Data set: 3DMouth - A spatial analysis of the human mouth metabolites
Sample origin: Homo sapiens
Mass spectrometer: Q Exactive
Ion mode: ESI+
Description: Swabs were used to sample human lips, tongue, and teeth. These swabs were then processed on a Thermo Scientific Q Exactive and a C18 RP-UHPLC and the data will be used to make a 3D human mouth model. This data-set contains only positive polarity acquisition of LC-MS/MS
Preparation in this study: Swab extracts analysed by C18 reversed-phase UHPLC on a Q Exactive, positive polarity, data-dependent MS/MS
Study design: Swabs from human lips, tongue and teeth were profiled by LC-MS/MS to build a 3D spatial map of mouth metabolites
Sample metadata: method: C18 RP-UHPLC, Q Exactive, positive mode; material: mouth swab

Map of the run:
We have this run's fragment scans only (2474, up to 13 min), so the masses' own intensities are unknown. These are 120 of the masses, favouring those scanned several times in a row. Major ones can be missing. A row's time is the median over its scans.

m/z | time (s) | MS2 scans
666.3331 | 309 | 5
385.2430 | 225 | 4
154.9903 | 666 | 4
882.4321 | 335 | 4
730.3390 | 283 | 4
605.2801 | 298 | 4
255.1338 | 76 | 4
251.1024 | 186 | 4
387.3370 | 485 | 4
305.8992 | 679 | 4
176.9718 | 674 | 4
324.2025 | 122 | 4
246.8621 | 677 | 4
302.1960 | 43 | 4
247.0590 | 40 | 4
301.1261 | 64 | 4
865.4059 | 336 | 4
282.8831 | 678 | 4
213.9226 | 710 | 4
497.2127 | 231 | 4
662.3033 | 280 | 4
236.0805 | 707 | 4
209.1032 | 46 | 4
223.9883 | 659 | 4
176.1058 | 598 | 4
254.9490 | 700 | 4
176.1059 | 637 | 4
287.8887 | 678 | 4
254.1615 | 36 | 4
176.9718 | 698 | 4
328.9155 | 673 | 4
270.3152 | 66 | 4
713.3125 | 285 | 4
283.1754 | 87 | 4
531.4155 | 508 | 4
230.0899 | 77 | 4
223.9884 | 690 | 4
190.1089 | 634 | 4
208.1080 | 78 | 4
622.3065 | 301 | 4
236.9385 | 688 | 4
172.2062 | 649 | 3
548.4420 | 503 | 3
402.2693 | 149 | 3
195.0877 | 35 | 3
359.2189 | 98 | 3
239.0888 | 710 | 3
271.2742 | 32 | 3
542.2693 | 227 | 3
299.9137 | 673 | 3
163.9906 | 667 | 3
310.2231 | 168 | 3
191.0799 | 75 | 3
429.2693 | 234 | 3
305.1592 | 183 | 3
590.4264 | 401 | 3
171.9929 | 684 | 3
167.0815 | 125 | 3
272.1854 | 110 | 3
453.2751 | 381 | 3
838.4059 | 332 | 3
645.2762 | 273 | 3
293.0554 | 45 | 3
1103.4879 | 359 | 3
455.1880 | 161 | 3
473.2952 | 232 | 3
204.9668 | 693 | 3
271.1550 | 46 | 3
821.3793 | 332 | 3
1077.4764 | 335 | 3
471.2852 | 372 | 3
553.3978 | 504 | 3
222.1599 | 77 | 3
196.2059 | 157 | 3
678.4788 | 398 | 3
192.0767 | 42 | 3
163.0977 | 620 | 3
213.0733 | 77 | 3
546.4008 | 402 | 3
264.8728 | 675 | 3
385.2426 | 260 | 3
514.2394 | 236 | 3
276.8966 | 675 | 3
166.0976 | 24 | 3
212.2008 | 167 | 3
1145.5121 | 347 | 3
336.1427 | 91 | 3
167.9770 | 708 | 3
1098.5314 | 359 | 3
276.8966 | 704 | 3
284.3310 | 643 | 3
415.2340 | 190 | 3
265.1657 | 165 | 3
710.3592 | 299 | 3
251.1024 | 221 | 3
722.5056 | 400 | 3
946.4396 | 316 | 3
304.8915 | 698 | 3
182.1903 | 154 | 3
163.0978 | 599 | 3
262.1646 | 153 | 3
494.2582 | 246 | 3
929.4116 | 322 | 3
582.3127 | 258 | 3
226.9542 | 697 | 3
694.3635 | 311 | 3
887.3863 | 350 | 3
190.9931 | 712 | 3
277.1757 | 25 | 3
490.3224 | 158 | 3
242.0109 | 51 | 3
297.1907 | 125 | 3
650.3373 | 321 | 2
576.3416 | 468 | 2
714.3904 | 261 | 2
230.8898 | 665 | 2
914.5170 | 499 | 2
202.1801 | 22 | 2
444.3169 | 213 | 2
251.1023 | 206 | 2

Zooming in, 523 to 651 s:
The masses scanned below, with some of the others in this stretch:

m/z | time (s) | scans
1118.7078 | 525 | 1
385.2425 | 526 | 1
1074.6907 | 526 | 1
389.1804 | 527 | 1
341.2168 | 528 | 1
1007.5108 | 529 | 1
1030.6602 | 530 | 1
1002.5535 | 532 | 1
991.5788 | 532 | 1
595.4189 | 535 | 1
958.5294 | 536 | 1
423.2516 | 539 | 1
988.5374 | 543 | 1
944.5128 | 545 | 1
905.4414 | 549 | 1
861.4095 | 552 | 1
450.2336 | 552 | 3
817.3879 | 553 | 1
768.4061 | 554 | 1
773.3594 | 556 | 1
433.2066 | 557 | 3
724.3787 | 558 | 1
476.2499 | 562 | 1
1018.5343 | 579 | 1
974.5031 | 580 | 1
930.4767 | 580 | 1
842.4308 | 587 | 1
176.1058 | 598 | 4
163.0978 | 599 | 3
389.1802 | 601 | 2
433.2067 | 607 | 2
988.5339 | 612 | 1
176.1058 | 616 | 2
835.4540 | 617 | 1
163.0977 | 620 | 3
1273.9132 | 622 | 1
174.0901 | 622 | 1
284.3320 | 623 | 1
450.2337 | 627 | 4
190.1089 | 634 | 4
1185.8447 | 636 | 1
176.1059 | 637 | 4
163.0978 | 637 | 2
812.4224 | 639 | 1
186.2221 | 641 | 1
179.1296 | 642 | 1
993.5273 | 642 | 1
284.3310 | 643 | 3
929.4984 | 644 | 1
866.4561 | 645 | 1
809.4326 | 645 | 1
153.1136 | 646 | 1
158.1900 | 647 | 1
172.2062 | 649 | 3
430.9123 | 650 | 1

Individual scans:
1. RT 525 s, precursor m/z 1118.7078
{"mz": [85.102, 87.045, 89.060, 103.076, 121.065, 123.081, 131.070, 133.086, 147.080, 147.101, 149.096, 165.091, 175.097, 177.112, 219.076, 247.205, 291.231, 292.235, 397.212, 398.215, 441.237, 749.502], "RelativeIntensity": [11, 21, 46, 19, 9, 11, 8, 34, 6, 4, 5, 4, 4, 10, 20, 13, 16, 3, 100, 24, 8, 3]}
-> Small ions: 89.060 C4H9O2+, 87.045 C4H7O2+, 85.102 C6H13+.

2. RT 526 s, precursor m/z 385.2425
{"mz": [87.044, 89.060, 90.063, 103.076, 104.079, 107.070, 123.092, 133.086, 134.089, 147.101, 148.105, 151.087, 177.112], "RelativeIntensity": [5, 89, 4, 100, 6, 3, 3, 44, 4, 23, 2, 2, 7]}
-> Tentatively COCCOCCOCCOCCOCCOCCOCCOCCO or a related isomer (C17H36O9, [M+H]+).
Candidates for C17H36O9 [M+H]+, with the chance of each:
0.39 COCCOCCOCCOCCOCCOCCOCCOCCO
0.61 none of these
Peak assignments:
177.112 = C8H17O4+
147.101 = C7H15O3+
103.076 = C5H11O2+
89.060 = C4H9O2+
87.044 = C4H7O2+

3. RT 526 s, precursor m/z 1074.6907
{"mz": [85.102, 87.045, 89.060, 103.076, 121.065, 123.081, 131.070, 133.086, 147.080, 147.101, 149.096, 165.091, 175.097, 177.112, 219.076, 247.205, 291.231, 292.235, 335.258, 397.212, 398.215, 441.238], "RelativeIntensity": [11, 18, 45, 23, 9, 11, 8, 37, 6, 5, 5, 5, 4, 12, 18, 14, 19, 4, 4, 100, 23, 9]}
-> Small ions: 89.060 C4H9O2+, 87.045 C4H7O2+, 85.102 C6H13+.

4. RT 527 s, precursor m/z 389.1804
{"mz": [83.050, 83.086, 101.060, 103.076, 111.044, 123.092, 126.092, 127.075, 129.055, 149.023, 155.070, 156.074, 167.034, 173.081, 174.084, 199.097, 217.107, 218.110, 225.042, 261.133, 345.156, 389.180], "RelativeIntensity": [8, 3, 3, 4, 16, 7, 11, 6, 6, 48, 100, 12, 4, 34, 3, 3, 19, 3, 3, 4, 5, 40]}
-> [M+H]+ of C18H28O9; best candidate, uncertain: 1,4,7,14,17-pentaoxacyclotricosane-8,13,18,23-tetrone, O=C1CCCCC(=O)OCCOC(=O)CCCCC(=O)OCCOCCO1.
Candidates for C18H28O9 [M+H]+, with the chance of each:
0.65 1,4,7,14,17-pentaoxacyclotricosane-8,13,18,23-tetrone, O=C1CCCCC(=O)OCCOC(=O)CCCCC(=O)OCCOCCO1
0.35 none of these
Peak assignments:
389.180 = C18H29O9+ (precursor)
345.156 = C16H25O8+ loss of C2H4O
261.133 = C12H21O6+ loss of C6H8O3
217.107 = C10H17O5+ loss of C8H12O4
167.034 = C8H7O4+
149.023 = C8H5O3+
129.055 = C6H9O3+
127.075 = C7H11O2+
111.044 = C6H7O2+
103.076 = C5H11O2+
83.050 = C5H7O+

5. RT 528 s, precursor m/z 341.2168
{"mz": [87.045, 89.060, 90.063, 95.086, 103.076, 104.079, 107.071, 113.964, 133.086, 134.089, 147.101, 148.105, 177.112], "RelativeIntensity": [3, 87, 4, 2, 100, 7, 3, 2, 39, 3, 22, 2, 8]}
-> Tentatively COCCOCCOCCOCCOCCOCCOCCO or a related isomer (C15H32O8, [M+H]+). Likely class: Organooxygen compounds.
Candidates for C15H32O8 [M+H]+, with the chance of each:
0.41 COCCOCCOCCOCCOCCOCCOCCO
0.59 none of these
Peak assignments:
177.112 = C8H17O4+ loss of C7H16O4
147.101 = C7H15O3+ loss of C8H18O5
103.076 = C5H11O2+
89.060 = C4H9O2+

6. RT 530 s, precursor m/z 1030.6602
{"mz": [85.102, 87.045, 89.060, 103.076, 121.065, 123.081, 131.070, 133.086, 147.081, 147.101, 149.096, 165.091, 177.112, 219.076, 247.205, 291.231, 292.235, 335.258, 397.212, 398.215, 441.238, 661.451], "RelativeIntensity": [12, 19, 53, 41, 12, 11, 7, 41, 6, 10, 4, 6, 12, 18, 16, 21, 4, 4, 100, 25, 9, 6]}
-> Small ions: 89.060 C4H9O2+, 87.045 C4H7O2+, 85.102 C6H13+.

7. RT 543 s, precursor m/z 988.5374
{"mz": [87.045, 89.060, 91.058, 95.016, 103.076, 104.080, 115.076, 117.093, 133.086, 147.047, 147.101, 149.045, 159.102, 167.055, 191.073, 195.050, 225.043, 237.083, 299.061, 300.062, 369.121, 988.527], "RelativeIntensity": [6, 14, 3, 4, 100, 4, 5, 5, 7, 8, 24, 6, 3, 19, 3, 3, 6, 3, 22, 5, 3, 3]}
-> Small ions: 89.060 C4H9O2+, 87.045 C4H7O2+.

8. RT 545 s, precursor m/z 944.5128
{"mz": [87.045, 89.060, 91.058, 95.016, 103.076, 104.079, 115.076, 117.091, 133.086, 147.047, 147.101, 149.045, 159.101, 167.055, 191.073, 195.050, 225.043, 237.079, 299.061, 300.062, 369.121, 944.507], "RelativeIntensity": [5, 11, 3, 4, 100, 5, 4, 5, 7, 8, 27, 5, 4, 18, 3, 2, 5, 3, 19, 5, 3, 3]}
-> Small ions: 89.060 C4H9O2+, 87.045 C4H7O2+.

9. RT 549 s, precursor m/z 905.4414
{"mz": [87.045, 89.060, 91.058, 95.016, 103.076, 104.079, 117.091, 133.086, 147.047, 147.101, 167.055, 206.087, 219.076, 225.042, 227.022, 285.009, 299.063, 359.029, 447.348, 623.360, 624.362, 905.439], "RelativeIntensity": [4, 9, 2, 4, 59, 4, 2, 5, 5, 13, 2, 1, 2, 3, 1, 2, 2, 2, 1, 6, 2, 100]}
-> Small ions: 89.060 C4H9O2+, 87.045 C4H7O2+.

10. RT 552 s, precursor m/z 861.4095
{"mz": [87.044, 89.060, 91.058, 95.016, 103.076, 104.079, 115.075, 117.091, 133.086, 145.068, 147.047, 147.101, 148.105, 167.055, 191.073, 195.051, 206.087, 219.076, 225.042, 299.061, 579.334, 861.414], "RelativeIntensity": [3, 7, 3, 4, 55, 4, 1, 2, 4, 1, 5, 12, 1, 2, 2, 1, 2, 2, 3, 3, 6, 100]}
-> Small ions: 89.060 C4H9O2+, 87.044 C4H7O2+.

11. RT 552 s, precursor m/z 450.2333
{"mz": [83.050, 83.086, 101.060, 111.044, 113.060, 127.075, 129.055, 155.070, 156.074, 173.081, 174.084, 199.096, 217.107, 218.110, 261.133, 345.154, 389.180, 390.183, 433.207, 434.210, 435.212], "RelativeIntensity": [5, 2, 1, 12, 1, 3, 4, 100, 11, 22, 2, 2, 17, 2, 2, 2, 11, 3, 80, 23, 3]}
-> Likely 1,4,7,14,17,20-hexaoxacyclohexacosane-8,13,21,26-tetrone, O=C1CCCCC(=O)OCCOCCOC(=O)CCCCC(=O)OCCOCCO1 (C20H32O10, [M+NH4]+).
Candidates for C20H32O10 [M+NH4]+, with the chance of each:
0.74 1,4,7,14,17,20-hexaoxacyclohexacosane-8,13,21,26-tetrone, O=C1CCCCC(=O)OCCOCCOC(=O)CCCCC(=O)OCCOCCO1
0.26 none of these
Peak assignments:
433.207 = C20H33O10+ loss of NH3
389.180 = C18H29O9+ loss of C2H7NO
217.107 = C10H17O5+
129.055 = C6H9O3+
111.044 = C6H7O2+
83.050 = C5H7O+

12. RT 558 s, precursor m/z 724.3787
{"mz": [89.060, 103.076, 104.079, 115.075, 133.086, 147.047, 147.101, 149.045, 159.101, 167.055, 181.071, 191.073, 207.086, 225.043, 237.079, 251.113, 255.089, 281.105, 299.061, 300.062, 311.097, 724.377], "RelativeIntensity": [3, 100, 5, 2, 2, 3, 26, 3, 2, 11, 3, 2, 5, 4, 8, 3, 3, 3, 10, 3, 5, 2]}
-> Formula candidates: C33H58NO16+, score 0.21.

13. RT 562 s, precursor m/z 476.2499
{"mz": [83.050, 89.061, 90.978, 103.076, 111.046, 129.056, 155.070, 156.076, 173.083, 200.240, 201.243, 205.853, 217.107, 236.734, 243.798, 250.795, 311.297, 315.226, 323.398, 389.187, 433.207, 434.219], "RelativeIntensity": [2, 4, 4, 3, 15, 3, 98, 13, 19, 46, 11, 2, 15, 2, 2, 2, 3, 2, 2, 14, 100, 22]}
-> Formula candidates: C22H38NO10+, score 0.33.

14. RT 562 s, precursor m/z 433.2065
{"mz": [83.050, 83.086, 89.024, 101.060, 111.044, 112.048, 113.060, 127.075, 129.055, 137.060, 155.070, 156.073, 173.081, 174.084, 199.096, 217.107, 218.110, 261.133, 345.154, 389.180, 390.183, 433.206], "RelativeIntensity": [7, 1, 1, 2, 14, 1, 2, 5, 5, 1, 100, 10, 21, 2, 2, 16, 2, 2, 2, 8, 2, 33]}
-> [M+H]+ of C20H32O10; best candidate, uncertain: 1,4,7,14,17,20-hexaoxacyclohexacosane-8,13,21,26-tetrone, O=C1CCCCC(=O)OCCOCCOC(=O)CCCCC(=O)OCCOCCO1.
Candidates for C20H32O10 [M+H]+, with the chance of each:
0.67 1,4,7,14,17,20-hexaoxacyclohexacosane-8,13,21,26-tetrone, O=C1CCCCC(=O)OCCOCCOC(=O)CCCCC(=O)OCCOCCO1
0.33 none of these
Peak assignments:
433.206 = C20H33O10+ (precursor)
389.180 = C18H29O9+ loss of C2H4O
217.107 = C10H17O5+
129.055 = C6H9O3+
127.075 = C7H11O2+
111.044 = C6H7O2+
83.050 = C5H7O+

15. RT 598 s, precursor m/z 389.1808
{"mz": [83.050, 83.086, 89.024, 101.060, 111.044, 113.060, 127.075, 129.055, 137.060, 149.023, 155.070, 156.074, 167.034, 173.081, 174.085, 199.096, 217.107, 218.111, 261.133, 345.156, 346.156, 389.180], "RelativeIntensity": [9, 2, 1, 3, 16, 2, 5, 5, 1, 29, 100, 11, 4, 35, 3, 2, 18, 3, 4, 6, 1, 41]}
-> [M+H]+ of C18H28O9; best candidate, uncertain: 1,4,7,14,17-pentaoxacyclotricosane-8,13,18,23-tetrone, O=C1CCCCC(=O)OCCOC(=O)CCCCC(=O)OCCOCCO1.
Candidates for C18H28O9 [M+H]+, with the chance of each:
0.65 1,4,7,14,17-pentaoxacyclotricosane-8,13,18,23-tetrone, O=C1CCCCC(=O)OCCOC(=O)CCCCC(=O)OCCOCCO1
0.35 none of these
Peak assignments:
389.180 = C18H29O9+ (precursor)
345.156 = C16H25O8+ loss of C2H4O
261.133 = C12H21O6+ loss of C6H8O3
217.107 = C10H17O5+ loss of C8H12O4
149.023 = C8H5O3+
129.055 = C6H9O3+
127.075 = C7H11O2+
111.044 = C6H7O2+
83.050 = C5H7O+

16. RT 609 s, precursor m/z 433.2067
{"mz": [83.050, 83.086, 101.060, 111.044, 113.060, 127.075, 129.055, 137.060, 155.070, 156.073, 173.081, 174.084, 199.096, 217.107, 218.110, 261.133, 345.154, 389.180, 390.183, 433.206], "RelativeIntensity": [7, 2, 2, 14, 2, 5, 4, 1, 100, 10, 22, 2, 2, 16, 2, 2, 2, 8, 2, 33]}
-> [M+H]+ of C20H32O10; best candidate, uncertain: 1,4,7,14,17,20-hexaoxacyclohexacosane-8,13,21,26-tetrone, O=C1CCCCC(=O)OCCOCCOC(=O)CCCCC(=O)OCCOCCO1.
Candidates for C20H32O10 [M+H]+, with the chance of each:
0.67 1,4,7,14,17,20-hexaoxacyclohexacosane-8,13,21,26-tetrone, O=C1CCCCC(=O)OCCOCCOC(=O)CCCCC(=O)OCCOCCO1
0.33 none of these
Peak assignments:
433.206 = C20H33O10+ (precursor)
389.180 = C18H29O9+ loss of C2H4O
217.107 = C10H17O5+
129.055 = C6H9O3+
127.075 = C7H11O2+
111.044 = C6H7O2+
83.050 = C5H7O+

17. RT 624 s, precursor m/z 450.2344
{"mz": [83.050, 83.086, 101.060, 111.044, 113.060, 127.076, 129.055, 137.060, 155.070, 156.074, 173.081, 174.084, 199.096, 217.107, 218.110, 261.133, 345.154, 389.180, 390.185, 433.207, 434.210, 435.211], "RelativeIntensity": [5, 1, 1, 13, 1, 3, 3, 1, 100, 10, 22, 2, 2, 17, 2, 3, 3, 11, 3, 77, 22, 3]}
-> Likely 1,4,7,14,17,20-hexaoxacyclohexacosane-8,13,21,26-tetrone, O=C1CCCCC(=O)OCCOCCOC(=O)CCCCC(=O)OCCOCCO1 (C20H32O10, [M+NH4]+).
Candidates for C20H32O10 [M+NH4]+, with the chance of each:
0.74 1,4,7,14,17,20-hexaoxacyclohexacosane-8,13,21,26-tetrone, O=C1CCCCC(=O)OCCOCCOC(=O)CCCCC(=O)OCCOCCO1
0.26 none of these
Peak assignments:
433.207 = C20H33O10+ loss of NH3
389.180 = C18H29O9+ loss of C2H7NO
217.107 = C10H17O5+
111.044 = C6H7O2+
83.050 = C5H7O+

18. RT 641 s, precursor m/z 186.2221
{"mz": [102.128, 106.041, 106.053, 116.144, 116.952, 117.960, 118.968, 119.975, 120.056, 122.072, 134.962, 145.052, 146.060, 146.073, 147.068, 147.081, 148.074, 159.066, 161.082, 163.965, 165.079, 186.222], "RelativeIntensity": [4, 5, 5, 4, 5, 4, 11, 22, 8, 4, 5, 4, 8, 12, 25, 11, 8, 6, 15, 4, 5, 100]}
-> Ion formula probably C12H28N+. May be an in-source fragment.

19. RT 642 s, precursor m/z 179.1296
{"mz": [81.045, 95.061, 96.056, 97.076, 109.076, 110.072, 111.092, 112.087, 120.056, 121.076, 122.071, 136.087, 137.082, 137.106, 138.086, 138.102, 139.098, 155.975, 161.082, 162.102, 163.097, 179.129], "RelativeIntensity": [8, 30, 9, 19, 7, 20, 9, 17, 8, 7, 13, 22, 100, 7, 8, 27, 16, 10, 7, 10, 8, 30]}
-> The ion is C9H15N4+. A better scan would help confirm this.
Peak assignments:
179.129 = C9H15N4+ (precursor)
163.097 = C8H11N4+ loss of CH4
162.102 = C9H12N3+ loss of NH3
139.098 = C6H11N4+ loss of C3H4
138.102 = C7H12N3+ loss of C2H3N
137.082 = C6H9N4+ loss of C3H6
136.087 = C7H10N3+ loss of C2H5N
122.071 = C6H8N3+ loss of C3H7N
121.076 = C7H9N2+ loss of C2H6N2
120.056 = C6H6N3+ loss of C3H9N
112.087 = C5H10N3+ loss of C4H5N
111.092 = C6H11N2+ loss of C3H4N2
110.072 = C5H8N3+ loss of C4H7N
109.076 = C6H9N2+ loss of C3H6N2
97.076 = C5H9N2+ loss of C4H6N2
96.056 = C4H6N3+ loss of C5H9N
95.061 = C5H7N2+ loss of C4H8N2
81.045 = C4H5N2+ loss of C5H10N2

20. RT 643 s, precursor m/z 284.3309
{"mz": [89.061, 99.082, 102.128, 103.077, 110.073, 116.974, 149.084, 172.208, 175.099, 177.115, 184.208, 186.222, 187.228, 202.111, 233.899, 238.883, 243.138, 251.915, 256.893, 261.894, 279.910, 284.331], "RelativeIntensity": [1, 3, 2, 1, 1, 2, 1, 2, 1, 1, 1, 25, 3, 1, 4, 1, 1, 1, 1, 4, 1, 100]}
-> Ion formula probably C19H42N+. A better scan would help confirm this.
Peak assignments:
284.331 = C19H42N+ (precursor)
186.222 = C12H28N+ loss of C7H14
172.208 = C11H26N+ loss of C8H16
102.128 = C6H16N+ loss of C13H26

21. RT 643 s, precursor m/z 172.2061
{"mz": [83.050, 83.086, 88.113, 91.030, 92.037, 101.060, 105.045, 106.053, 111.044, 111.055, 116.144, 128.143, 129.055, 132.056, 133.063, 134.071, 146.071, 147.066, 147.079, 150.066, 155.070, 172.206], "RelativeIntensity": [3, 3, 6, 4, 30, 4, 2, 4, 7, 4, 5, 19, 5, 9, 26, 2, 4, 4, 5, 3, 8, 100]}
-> Ion formula probably C11H26N+. A better scan would help confirm this.

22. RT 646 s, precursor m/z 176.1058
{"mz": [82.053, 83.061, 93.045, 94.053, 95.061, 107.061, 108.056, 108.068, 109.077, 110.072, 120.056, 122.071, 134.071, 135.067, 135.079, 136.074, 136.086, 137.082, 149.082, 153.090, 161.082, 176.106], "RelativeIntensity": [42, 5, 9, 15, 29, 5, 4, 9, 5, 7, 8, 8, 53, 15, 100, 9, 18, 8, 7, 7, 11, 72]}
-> Ion formula probably C11H14NO+. A better scan would help confirm this.

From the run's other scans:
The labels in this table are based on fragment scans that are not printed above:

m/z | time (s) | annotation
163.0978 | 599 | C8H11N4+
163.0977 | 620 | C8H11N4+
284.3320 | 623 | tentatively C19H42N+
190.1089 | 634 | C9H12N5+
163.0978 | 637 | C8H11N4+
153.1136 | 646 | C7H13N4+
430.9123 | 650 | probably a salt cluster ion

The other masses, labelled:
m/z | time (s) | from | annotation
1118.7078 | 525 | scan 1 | unlabelled
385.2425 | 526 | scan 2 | tentatively COCCOCCOCCOCCOCCOCCOCCOCCO or an isomer, C17H36O9 [M+H]+, usually a lab contaminant
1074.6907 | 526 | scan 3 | unlabelled
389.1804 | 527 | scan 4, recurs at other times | tentatively 1,4,7,14,17-pentaoxacyclotricosane-8,13,18,23-tetrone, C18H28O9 [M+H]+, usually a lab contaminant (perhaps background, or a peak's tail)
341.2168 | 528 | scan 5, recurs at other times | tentatively COCCOCCOCCOCCOCCOCCOCCO or an isomer, C15H32O8 [M+H]+, usually a lab contaminant (perhaps background, or a peak's tail)
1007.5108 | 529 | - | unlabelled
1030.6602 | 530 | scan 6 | unlabelled
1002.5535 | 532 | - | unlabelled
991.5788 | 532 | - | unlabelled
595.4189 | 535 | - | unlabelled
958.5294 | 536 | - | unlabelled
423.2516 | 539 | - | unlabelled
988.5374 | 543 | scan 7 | unlabelled
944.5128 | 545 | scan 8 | unlabelled
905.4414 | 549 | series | likely a PEG-type polymer or detergent, one of a series with steps of C2H4O
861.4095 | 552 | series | likely a PEG-type polymer or detergent, one of a series with steps of C2H4O
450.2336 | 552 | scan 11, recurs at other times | likely 1,4,7,14,17,20-hexaoxacyclohexacosane-8,13,21,26-tetrone, C20H32O10 [M+NH4]+, usually a lab contaminant (perhaps background, or a peak's tail)
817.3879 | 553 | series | likely a PEG-type polymer or detergent, one of a series with steps of C2H4O
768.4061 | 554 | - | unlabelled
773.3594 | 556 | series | likely a PEG-type polymer or detergent, one of a series with steps of C2H4O
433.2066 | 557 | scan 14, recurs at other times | tentatively 1,4,7,14,17,20-hexaoxacyclohexacosane-8,13,21,26-tetrone, C20H32O10 [M+H]+, usually a lab contaminant (perhaps background, or a peak's tail)
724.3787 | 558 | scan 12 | unlabelled
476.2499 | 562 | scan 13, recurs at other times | unlabelled (perhaps background, or a peak's tail)
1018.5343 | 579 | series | likely a PEG-type polymer or detergent, one of a series with steps of C2H4O
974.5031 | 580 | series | likely a PEG-type polymer or detergent, one of a series with steps of C2H4O
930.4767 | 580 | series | likely a PEG-type polymer or detergent, one of a series with steps of C2H4O
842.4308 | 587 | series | likely a PEG-type polymer or detergent, one of a series with steps of C2H4O
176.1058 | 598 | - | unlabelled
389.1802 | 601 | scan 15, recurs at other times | tentatively 1,4,7,14,17-pentaoxacyclotricosane-8,13,18,23-tetrone, C18H28O9 [M+H]+, usually a lab contaminant (perhaps background, or a peak's tail)
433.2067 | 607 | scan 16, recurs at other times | tentatively 1,4,7,14,17,20-hexaoxacyclohexacosane-8,13,21,26-tetrone, C20H32O10 [M+H]+, usually a lab contaminant (perhaps background, or a peak's tail)
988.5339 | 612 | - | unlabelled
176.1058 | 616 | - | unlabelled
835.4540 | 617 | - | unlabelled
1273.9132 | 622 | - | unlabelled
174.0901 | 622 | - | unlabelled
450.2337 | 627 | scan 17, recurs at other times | likely 1,4,7,14,17,20-hexaoxacyclohexacosane-8,13,21,26-tetrone, C20H32O10 [M+NH4]+, usually a lab contaminant (perhaps background, or a peak's tail)
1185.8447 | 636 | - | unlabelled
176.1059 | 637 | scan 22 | tentatively C11H14NO+
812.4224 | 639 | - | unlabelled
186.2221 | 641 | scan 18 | tentatively C12H28N+
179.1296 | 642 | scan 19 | probably C9H15N4+
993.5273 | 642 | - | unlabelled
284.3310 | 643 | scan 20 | tentatively C19H42N+
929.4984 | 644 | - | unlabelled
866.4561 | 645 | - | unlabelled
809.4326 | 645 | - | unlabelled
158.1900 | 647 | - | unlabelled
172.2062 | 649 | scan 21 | tentatively C11H26N+